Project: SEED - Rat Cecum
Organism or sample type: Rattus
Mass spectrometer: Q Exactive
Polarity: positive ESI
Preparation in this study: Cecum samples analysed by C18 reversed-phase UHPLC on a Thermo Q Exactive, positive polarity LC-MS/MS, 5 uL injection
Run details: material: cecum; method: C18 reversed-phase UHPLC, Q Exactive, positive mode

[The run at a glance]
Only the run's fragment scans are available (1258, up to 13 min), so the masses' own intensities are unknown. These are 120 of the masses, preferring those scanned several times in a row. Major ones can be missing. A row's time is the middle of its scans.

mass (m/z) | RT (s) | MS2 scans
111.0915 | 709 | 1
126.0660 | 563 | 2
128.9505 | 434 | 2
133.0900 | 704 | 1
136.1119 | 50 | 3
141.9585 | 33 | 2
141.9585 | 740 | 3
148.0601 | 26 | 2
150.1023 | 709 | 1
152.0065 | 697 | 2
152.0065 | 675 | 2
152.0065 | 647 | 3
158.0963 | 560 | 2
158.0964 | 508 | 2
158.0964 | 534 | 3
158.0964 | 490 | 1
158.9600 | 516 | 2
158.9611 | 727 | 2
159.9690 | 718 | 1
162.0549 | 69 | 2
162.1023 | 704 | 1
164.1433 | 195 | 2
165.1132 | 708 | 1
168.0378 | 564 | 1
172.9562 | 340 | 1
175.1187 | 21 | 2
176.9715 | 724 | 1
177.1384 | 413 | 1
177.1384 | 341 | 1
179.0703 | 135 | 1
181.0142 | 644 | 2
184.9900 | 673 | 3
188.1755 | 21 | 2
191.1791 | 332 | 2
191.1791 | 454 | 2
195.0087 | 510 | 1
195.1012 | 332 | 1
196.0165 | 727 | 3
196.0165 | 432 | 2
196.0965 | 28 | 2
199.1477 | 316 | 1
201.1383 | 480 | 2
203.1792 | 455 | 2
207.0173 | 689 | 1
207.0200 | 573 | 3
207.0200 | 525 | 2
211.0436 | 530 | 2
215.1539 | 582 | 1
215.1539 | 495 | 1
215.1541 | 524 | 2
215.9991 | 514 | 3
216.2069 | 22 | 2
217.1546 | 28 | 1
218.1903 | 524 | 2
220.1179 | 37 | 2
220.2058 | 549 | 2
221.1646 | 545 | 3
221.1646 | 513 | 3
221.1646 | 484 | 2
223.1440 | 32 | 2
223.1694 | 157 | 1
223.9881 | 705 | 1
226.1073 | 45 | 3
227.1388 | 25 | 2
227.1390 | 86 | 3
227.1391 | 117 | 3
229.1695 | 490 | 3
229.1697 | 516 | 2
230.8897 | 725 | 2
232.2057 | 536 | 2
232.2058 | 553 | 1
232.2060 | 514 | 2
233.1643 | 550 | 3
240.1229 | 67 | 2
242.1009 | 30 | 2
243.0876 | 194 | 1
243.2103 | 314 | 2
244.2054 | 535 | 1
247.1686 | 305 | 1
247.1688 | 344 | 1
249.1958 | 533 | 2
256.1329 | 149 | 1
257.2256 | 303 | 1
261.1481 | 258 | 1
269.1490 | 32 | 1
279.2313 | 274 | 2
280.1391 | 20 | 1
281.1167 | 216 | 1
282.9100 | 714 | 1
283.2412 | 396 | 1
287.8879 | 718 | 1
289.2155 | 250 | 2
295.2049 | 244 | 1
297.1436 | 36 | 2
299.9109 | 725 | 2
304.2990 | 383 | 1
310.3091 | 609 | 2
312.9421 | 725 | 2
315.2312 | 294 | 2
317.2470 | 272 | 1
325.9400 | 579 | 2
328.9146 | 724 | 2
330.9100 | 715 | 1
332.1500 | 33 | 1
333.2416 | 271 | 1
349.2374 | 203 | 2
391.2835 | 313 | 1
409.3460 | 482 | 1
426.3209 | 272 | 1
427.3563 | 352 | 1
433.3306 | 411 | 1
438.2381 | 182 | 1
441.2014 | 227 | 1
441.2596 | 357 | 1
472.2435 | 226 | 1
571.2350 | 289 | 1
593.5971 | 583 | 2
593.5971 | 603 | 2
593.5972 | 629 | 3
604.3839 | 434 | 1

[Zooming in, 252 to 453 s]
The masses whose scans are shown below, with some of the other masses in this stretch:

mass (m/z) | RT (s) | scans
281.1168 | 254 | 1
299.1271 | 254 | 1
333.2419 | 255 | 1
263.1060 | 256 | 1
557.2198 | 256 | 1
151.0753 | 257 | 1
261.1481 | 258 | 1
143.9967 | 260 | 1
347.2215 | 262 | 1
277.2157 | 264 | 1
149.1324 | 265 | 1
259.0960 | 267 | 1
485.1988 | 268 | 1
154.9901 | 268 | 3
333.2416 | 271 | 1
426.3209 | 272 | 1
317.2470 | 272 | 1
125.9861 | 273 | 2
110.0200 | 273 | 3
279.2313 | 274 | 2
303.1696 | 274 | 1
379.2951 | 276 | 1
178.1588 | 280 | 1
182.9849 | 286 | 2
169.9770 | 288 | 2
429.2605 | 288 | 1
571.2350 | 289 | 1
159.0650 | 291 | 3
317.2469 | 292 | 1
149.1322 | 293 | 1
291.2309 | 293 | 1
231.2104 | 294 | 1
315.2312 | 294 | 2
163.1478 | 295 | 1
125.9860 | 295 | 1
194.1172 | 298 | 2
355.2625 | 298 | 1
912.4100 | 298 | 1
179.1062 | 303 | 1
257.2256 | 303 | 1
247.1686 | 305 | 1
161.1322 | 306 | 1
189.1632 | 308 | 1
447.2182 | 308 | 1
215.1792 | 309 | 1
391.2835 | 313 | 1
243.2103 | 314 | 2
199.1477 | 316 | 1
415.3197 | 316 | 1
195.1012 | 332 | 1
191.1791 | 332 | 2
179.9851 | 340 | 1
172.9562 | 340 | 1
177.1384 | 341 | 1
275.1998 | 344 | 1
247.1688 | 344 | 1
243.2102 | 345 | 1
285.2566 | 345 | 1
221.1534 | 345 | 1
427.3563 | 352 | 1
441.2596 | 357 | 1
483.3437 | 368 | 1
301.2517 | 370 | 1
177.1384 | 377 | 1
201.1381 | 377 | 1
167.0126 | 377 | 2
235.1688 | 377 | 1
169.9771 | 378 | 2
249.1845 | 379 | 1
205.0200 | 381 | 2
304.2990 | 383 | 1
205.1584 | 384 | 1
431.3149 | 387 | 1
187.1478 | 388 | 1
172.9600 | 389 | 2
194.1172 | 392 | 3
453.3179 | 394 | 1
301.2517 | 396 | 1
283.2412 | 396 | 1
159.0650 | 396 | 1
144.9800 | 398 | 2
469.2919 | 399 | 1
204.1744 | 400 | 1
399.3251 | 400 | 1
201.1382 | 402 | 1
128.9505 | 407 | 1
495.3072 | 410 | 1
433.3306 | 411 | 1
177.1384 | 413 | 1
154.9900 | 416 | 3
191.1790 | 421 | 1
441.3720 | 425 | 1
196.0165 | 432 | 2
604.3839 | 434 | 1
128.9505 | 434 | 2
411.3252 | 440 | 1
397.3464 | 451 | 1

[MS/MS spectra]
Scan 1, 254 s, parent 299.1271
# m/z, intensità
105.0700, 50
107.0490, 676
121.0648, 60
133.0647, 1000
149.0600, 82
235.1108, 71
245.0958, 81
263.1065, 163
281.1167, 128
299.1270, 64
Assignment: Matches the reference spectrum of Enterolactone. Formula C18H18O4, ion [M+H]+, structure O=C1OCC(Cc2cccc(O)c2)C1Cc1cccc(O)c1.
Peaks: 299.1270 = precursor | 281.1167 = C18H17O3+ | 263.1065 = C18H15O2+ | 245.0958 = C18H13O+ | 235.1108 = C17H15O+ | 149.0600 = C9H9O2+ | 133.0647 = C9H9O+ | 121.0648 = C8H9O+ | 107.0490 = C7H7O+ (*Cc1cccc(O)c1) | 105.0700 = C8H9+

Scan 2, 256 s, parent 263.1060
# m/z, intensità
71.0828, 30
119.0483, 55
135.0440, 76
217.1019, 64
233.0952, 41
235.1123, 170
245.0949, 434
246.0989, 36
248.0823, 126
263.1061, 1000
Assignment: Elutes with scan 1, and the two masses fit one molecule, C18H18O4, as [M+H]+ there and [M+H-2H2O]+ here. The ion is then C18H15O2+.
Peaks: 263.1061 = precursor | 248.0823 = C17H12O2+• | 245.0949 = C18H13O+ | 235.1123 = C17H15O+ | 233.0952 = C17H13O+ | 217.1019 = C17H13+ | 135.0440 = C8H7O2+ | 119.0483 = C8H7O+

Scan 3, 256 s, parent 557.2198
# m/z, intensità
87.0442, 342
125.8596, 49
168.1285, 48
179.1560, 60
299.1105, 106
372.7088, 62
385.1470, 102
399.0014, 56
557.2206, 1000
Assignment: Best ion formula, uncertain: C24H38NaO13+. (p = 0.71).
Peaks: 557.2206 = precursor | 385.1470 = C16H26NaO9+ | 299.1105 = C12H20NaO7+ | 87.0442 = C4H7O2+

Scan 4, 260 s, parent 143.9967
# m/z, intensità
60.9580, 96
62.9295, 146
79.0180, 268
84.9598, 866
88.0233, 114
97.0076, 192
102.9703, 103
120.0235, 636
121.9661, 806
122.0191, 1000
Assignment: Likely inorganic or metal-containing ion. A better scan would help confirm this. (p = 0.78)

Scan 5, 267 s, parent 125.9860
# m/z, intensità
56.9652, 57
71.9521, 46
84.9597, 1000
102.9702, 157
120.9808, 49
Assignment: Probably not a sample metabolite as such: calcium adduct ion, CaC3H4NO2+. (p = 0.65)

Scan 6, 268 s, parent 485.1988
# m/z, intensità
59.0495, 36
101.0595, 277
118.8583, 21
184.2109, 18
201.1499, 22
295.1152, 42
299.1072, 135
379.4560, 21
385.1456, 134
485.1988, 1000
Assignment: Likely formula C21H34O11 ([M+Na]+, ion C21H34NaO11+). (p = 0.95).
Peaks: 485.1988 = precursor | 385.1456 = C16H26NaO9+ | 295.1152 = C13H20NaO6+ | 101.0595 = C5H9O2+ | 59.0495 = C3H7O+

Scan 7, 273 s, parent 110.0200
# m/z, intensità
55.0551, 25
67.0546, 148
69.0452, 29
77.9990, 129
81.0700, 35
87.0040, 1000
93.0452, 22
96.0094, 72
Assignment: Likely inorganic or metal-containing ion. A better scan would help confirm this. (p = 0.90)

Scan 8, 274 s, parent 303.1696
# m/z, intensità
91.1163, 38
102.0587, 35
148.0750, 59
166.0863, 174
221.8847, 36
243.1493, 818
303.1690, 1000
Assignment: [M+H]+ of C17H22N2O3; a weak lead is CCC1=C(C)C(=O)NC1=Cc1[nH]c(C)c(CCC(=O)O)c1C or something close to it. (p = 0.51). Likely class: Tetrapyrroles and derivatives.
Possible structures for C17H22N2O3 [M+H]+ (probability): CCC1=C(C)C(=O)NC1=Cc1[nH]c(C)c(CCC(=O)O)c1C (29%) | CCC1=C(CC)C(=Cc2[nH]cc(CCC(=O)O)c2C)NC1=O (5%) | CCC1=C(C)C(=O)NC1=Cc1cc(C)c(CCCC(=O)O)[nH]1 (4%) | other (62%)
Peaks: 303.1690 = precursor | 243.1493 = C15H19N2O+ | 166.0863 = C9H12NO2+ | 148.0750 = C9H10NO+

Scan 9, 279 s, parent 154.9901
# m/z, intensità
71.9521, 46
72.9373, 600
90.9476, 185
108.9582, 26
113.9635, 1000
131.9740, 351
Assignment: Likely inorganic or metal-containing ion. (p = 0.80)

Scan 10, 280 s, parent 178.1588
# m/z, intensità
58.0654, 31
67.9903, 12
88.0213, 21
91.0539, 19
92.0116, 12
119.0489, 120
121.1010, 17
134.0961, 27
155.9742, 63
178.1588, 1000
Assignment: Best ion formula, uncertain: C12H20N+.

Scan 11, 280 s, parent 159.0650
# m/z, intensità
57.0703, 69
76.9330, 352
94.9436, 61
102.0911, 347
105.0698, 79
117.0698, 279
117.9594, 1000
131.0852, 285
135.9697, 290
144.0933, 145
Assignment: Likely inorganic or metal-containing ion. A better scan would help confirm this. (p = 0.78)

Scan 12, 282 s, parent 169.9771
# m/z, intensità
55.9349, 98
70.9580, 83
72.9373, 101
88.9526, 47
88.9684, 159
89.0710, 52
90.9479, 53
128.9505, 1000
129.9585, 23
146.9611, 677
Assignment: Likely inorganic or metal-containing ion. (p = 0.80)

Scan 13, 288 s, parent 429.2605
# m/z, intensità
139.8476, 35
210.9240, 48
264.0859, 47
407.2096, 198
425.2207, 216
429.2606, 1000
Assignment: Best ion formula, uncertain: C24H38NaO5+. A better scan would help confirm this.

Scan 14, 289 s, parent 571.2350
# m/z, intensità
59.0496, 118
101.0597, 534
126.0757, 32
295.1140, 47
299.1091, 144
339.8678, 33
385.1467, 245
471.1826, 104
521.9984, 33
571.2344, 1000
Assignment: Likely formula C25H40O13 ([M+Na]+, ion C25H40NaO13+). (p = 0.97).
Possible structures for C25H40O13 [M+Na]+ (probability): COC(=O)CC(C)OC(=O)CC(C)OC(=O)CC(C)OC(=O)CC(C)OC(=O)CC(C)OC(=O)CC(C)O (in silico) (13%) | CCC(O)C(=O)OC(CC)C(=O)OC(CC)C(=O)OC(CC)C(=O)OC(CC)C(=O)OC(CC)C(=O)OC (7%) | other (80%)
Peaks: 571.2344 = precursor | 471.1826 = C20H32NaO11+ | 385.1467 = C16H26NaO9+ | 299.1091 = C12H20NaO7+ | 295.1140 = C13H20NaO6+ | 101.0597 = C5H9O2+ | 59.0496 = C3H7O+

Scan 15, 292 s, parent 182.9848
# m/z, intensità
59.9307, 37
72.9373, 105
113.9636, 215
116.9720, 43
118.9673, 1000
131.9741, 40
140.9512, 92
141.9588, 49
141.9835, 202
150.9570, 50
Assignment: Likely inorganic or metal-containing ion. (p = 0.80)

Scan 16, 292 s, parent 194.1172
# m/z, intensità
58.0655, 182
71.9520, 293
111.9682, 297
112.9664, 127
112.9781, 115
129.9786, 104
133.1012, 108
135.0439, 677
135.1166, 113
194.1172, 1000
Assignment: Likely formula C11H16NO2 ([M]+, ion C11H16NO2+). (p = 0.79).
Possible structures for C11H16NO2 [M]+ (probability): (4-carboxyphenyl)methyl-trimethylazanium, C[N+](C)(C)Cc1ccc(C(=O)O)cc1 (48%) | (3-carboxyphenyl)methyl-trimethylazanium, C[N+](C)(C)Cc1cccc(C(=O)O)c1 (3%) | other (49%)
Peaks: 194.1172 = precursor | 135.1166 = C10H15+ | 135.0439 = C8H7O2+ | 133.1012 = C10H13+ | 58.0655 = C3H8N+

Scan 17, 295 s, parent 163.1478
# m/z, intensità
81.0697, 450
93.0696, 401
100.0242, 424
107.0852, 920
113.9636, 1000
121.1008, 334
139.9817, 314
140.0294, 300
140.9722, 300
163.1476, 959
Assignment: Ion formula C12H19+; adduct and structure open.

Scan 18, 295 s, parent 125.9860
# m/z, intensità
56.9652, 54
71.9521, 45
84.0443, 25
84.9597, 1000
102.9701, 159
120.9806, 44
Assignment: Probably not a sample metabolite as such: calcium adduct ion, CaC3H4NO2+. (p = 0.65)

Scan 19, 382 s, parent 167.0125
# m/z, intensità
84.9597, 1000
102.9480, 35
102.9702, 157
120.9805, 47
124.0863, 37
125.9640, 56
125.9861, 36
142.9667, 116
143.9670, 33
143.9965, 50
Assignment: Likely inorganic or metal-containing ion. (p = 0.80)

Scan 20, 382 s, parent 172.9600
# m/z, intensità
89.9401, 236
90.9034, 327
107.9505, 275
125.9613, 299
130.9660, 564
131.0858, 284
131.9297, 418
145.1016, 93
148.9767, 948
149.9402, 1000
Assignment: Likely inorganic or metal-containing ion. (p = 0.80)

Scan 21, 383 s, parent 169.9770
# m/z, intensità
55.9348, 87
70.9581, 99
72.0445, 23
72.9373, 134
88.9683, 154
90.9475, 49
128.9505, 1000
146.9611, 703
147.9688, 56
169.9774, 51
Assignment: Likely inorganic or metal-containing ion. (p = 0.80)

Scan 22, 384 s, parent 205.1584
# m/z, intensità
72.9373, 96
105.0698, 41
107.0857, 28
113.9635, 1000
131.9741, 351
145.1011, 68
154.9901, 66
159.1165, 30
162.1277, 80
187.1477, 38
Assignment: Ion formula C14H21O+; adduct and structure open. Much of the strong signal is not assigned to this ion.

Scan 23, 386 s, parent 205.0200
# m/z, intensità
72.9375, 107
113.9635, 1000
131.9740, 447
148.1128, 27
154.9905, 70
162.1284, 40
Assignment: Likely inorganic or metal-containing ion. (p = 0.80)

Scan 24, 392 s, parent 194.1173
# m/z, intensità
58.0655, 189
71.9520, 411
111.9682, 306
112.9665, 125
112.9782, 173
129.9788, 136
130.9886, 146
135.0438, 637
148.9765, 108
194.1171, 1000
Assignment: Likely formula C11H16NO2 ([M]+, ion C11H16NO2+).

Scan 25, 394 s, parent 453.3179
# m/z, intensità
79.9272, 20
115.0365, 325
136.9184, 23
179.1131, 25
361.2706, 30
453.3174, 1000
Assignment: Best ion formula, uncertain: C24H46NaO6+. (p = 0.52).
Possible structures for C24H46O6 [M+Na]+ (probability): Sorbitan stearate, CCCCCCCCCCCCCCCCCC(=O)OCC(O)C1OCC(O)C1O (34%) | other (66%)
Peaks: 453.3174 = precursor | 361.2706 = C21H38NaO3+ | 115.0365 = C3H8NaO3+

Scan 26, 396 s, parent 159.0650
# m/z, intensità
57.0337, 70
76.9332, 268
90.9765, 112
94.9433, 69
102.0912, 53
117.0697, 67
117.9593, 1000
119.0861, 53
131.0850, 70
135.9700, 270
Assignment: Likely inorganic or metal-containing ion. A better scan would help confirm this. (p = 0.78)

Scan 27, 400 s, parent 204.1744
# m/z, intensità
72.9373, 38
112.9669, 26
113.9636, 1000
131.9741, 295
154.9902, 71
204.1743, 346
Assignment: Best ion formula, uncertain: C14H22N+. This ion alone may not settle the call. Much of the strong signal is not assigned to this ion.

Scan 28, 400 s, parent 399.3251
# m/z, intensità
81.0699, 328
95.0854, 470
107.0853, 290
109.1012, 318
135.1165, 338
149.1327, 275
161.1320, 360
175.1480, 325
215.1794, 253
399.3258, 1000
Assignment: Likely formula C27H46O4 ([M+H-2H2O]+, ion C27H43O2+). (p = 0.72).
Possible structures (probability): 3beta,7beta-Dihydroxy-5beta-cholestan-26-oic acid, CC(CCCC(C)C1CCC2C3C(O)CC4CC(O)CCC4(C)C3CCC12C)C(=O)O as [M+H-2H2O]+ (20%) | 3-hydroxy-5-cholestenoic acid, CC(CCCC(C)C1CCC2C3CC=C4CC(O)CCC4(C)C3CCC12C)C(=O)O as [M+H-H2O]+ (20%) | other (60%)
Peaks: 399.3258 = precursor | 215.1794 = C16H23+ | 175.1480 = C13H19+ | 161.1320 = C12H17+ | 149.1327 = C11H17+ | 135.1165 = C10H15+ | 109.1012 = C8H13+ | 107.0853 = C8H11+ | 95.0854 = C7H11+ | 81.0699 = C6H9+

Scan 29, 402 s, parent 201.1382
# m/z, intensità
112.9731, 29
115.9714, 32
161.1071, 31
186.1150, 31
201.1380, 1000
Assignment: Likely formula C13H16N2 ([M+H]+, ion C13H17N2+). (p = 0.88).
Possible structures for C13H16N2 [M+H]+ (probability): C=CC1=C(C=CC)C(=C)C(=NC=CC)N1 (12%) | 2,4,7,8-tetramethyl-3H-1,5-benzodiazepine, CC1=Nc2cc(C)c(C)cc2N=C(C)C1 (3%) | other (85%)
Peaks: 201.1380 = precursor | 186.1150 = C12H14N2+• | 161.1071 = C10H13N2+

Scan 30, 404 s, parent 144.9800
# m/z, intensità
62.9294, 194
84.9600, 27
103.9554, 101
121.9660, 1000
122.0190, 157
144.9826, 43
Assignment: Likely inorganic or metal-containing ion. (p = 0.80)

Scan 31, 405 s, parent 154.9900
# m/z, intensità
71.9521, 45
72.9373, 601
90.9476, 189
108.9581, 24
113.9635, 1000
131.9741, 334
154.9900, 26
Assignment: Likely inorganic or metal-containing ion. (p = 0.80)

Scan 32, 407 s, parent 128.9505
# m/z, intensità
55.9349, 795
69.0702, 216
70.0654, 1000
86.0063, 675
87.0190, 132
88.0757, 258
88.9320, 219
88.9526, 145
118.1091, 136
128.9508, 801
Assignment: Probably not a sample metabolite as such: iron adduct ion, FeC2H3NO2+. A better scan would help confirm this. (p = 0.95)

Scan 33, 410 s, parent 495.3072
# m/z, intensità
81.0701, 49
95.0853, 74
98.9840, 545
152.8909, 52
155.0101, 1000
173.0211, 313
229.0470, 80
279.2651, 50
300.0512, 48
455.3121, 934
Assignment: A weak lead: LPG O-18:2, C24H47O8P, [M+H]+. (p = 0.53).
Peaks: 229.0470 = C6H14O7P+ | 173.0211 = C3H10O6P+ | 155.0101 = C3H8O5P+ | 98.9840 = H4O4P+ | 95.0853 = C7H11+ | 81.0701 = C6H9+

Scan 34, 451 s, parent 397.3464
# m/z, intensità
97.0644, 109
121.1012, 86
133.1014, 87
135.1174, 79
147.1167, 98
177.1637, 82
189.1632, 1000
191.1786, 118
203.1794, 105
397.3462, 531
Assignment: Ion formula C28H45O+; adduct and structure open. (p = 0.97).
Peaks: 397.3462 = precursor | 203.1794 = C15H23+ | 191.1786 = C14H23+ | 189.1632 = C14H21+ | 177.1637 = C13H21+ | 147.1167 = C11H15+ | 135.1174 = C10H15+ | 133.1014 = C10H13+ | 121.1012 = C9H13+ | 97.0644 = C6H9O+

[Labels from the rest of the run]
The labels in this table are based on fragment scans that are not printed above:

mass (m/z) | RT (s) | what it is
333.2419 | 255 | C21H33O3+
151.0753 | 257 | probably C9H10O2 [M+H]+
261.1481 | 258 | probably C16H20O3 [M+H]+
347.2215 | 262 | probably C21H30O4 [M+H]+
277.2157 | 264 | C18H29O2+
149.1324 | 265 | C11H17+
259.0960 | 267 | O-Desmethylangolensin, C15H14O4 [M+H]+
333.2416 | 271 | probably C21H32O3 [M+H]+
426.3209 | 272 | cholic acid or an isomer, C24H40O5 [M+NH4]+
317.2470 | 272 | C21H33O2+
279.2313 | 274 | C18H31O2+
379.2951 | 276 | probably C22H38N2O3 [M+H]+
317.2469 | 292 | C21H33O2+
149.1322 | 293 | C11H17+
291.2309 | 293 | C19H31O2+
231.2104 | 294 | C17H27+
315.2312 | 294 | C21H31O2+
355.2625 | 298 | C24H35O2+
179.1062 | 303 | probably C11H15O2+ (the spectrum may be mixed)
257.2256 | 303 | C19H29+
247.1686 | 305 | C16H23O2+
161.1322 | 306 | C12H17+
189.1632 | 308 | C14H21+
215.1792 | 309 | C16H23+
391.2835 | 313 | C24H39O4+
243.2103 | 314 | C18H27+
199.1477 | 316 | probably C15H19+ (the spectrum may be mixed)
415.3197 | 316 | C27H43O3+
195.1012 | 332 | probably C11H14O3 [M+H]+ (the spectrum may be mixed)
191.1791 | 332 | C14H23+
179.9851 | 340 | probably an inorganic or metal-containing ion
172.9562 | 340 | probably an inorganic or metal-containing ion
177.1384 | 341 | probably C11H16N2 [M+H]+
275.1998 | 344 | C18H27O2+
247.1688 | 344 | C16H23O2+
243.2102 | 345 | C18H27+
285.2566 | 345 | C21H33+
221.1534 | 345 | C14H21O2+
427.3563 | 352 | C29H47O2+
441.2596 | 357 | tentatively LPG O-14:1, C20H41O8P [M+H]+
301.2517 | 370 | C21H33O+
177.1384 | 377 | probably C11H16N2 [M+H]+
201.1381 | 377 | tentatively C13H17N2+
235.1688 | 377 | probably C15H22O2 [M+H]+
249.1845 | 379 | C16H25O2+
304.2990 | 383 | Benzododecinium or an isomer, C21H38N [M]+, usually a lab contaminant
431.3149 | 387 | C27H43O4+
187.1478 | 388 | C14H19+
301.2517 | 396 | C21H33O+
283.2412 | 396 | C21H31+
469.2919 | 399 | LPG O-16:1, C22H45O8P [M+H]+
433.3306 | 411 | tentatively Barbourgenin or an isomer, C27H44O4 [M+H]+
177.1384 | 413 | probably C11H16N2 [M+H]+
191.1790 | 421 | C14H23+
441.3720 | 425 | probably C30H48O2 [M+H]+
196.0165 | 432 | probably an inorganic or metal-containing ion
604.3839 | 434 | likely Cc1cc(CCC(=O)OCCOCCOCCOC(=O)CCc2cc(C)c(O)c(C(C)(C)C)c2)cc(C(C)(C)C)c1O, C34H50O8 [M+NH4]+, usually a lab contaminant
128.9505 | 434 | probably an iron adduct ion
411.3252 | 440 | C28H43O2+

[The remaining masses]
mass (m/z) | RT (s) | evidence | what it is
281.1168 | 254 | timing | probably [M+H-H2O]+ of the molecule that gives 299.1271 (putatively Enterolactone)
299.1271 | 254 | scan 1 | putatively Enterolactone, C18H18O4 [M+H]+
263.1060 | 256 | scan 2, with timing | probably [M+H-2H2O]+ of the molecule that gives 299.1271 (putatively Enterolactone)
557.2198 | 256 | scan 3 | tentatively C24H38NaO13+
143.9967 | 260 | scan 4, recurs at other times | probably an inorganic or metal-containing ion (perhaps background, or a peak's tail)
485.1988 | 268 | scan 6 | probably C21H34O11 [M+Na]+
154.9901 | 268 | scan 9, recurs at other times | probably an inorganic or metal-containing ion (perhaps background, or a peak's tail)
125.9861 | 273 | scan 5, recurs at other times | probably a calcium adduct ion (perhaps background, or a peak's tail)
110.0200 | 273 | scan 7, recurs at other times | probably an inorganic or metal-containing ion (perhaps background, or a peak's tail)
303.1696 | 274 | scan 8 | tentatively CCC1=C(C)C(=O)NC1=Cc1[nH]c(C)c(CCC(=O)O)c1C or an isomer, C17H22N2O3 [M+H]+
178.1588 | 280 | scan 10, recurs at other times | tentatively C12H20N+ (perhaps background, or a peak's tail)
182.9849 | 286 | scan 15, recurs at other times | probably an inorganic or metal-containing ion (perhaps background, or a peak's tail)
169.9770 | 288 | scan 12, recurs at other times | probably an inorganic or metal-containing ion (perhaps background, or a peak's tail)
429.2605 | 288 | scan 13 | tentatively C24H38NaO5+
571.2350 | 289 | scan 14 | probably C25H40O13 [M+Na]+
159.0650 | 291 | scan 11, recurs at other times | probably an inorganic or metal-containing ion (perhaps background, or a peak's tail)
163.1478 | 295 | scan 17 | probably C12H19+
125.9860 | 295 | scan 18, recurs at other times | probably a calcium adduct ion (perhaps background, or a peak's tail)
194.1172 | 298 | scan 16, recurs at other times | probably C11H16NO2 [M]+ (perhaps background, or a peak's tail)
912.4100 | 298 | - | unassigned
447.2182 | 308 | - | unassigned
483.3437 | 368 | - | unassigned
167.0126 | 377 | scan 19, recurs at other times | probably an inorganic or metal-containing ion (perhaps background, or a peak's tail)
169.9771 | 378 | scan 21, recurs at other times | probably an inorganic or metal-containing ion (perhaps background, or a peak's tail)
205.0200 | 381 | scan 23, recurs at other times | probably an inorganic or metal-containing ion (perhaps background, or a peak's tail)
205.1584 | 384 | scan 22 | probably C14H21O+ (the spectrum may be mixed)
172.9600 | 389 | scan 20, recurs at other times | probably an inorganic or metal-containing ion (perhaps background, or a peak's tail)
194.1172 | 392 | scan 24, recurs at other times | probably C11H16NO2 [M]+ (perhaps background, or a peak's tail)
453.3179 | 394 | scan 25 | tentatively C24H46NaO6+
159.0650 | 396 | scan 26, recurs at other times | probably an inorganic or metal-containing ion (perhaps background, or a peak's tail)
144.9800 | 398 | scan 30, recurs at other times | probably an inorganic or metal-containing ion (perhaps background, or a peak's tail)
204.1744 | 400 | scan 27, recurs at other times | tentatively C14H22N+ (the spectrum may be mixed) (perhaps background, or a peak's tail)
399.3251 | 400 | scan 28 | probably C27H46O4 [M+H-2H2O]+
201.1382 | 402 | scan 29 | probably C13H16N2 [M+H]+
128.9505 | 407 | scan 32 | probably an iron adduct ion
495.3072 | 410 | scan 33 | tentatively LPG O-18:2, C24H47O8P [M+H]+
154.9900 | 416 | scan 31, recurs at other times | probably an inorganic or metal-containing ion (perhaps background, or a peak's tail)
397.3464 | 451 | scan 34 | C28H45O+

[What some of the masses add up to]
- At 254 s, 3 masses probably come from one molecule, putatively Enterolactone (C18H18O4): 299.1271 [M+H]+, 281.1168 [M+H-H2O]+ and 263.1060 [M+H-2H2O]+.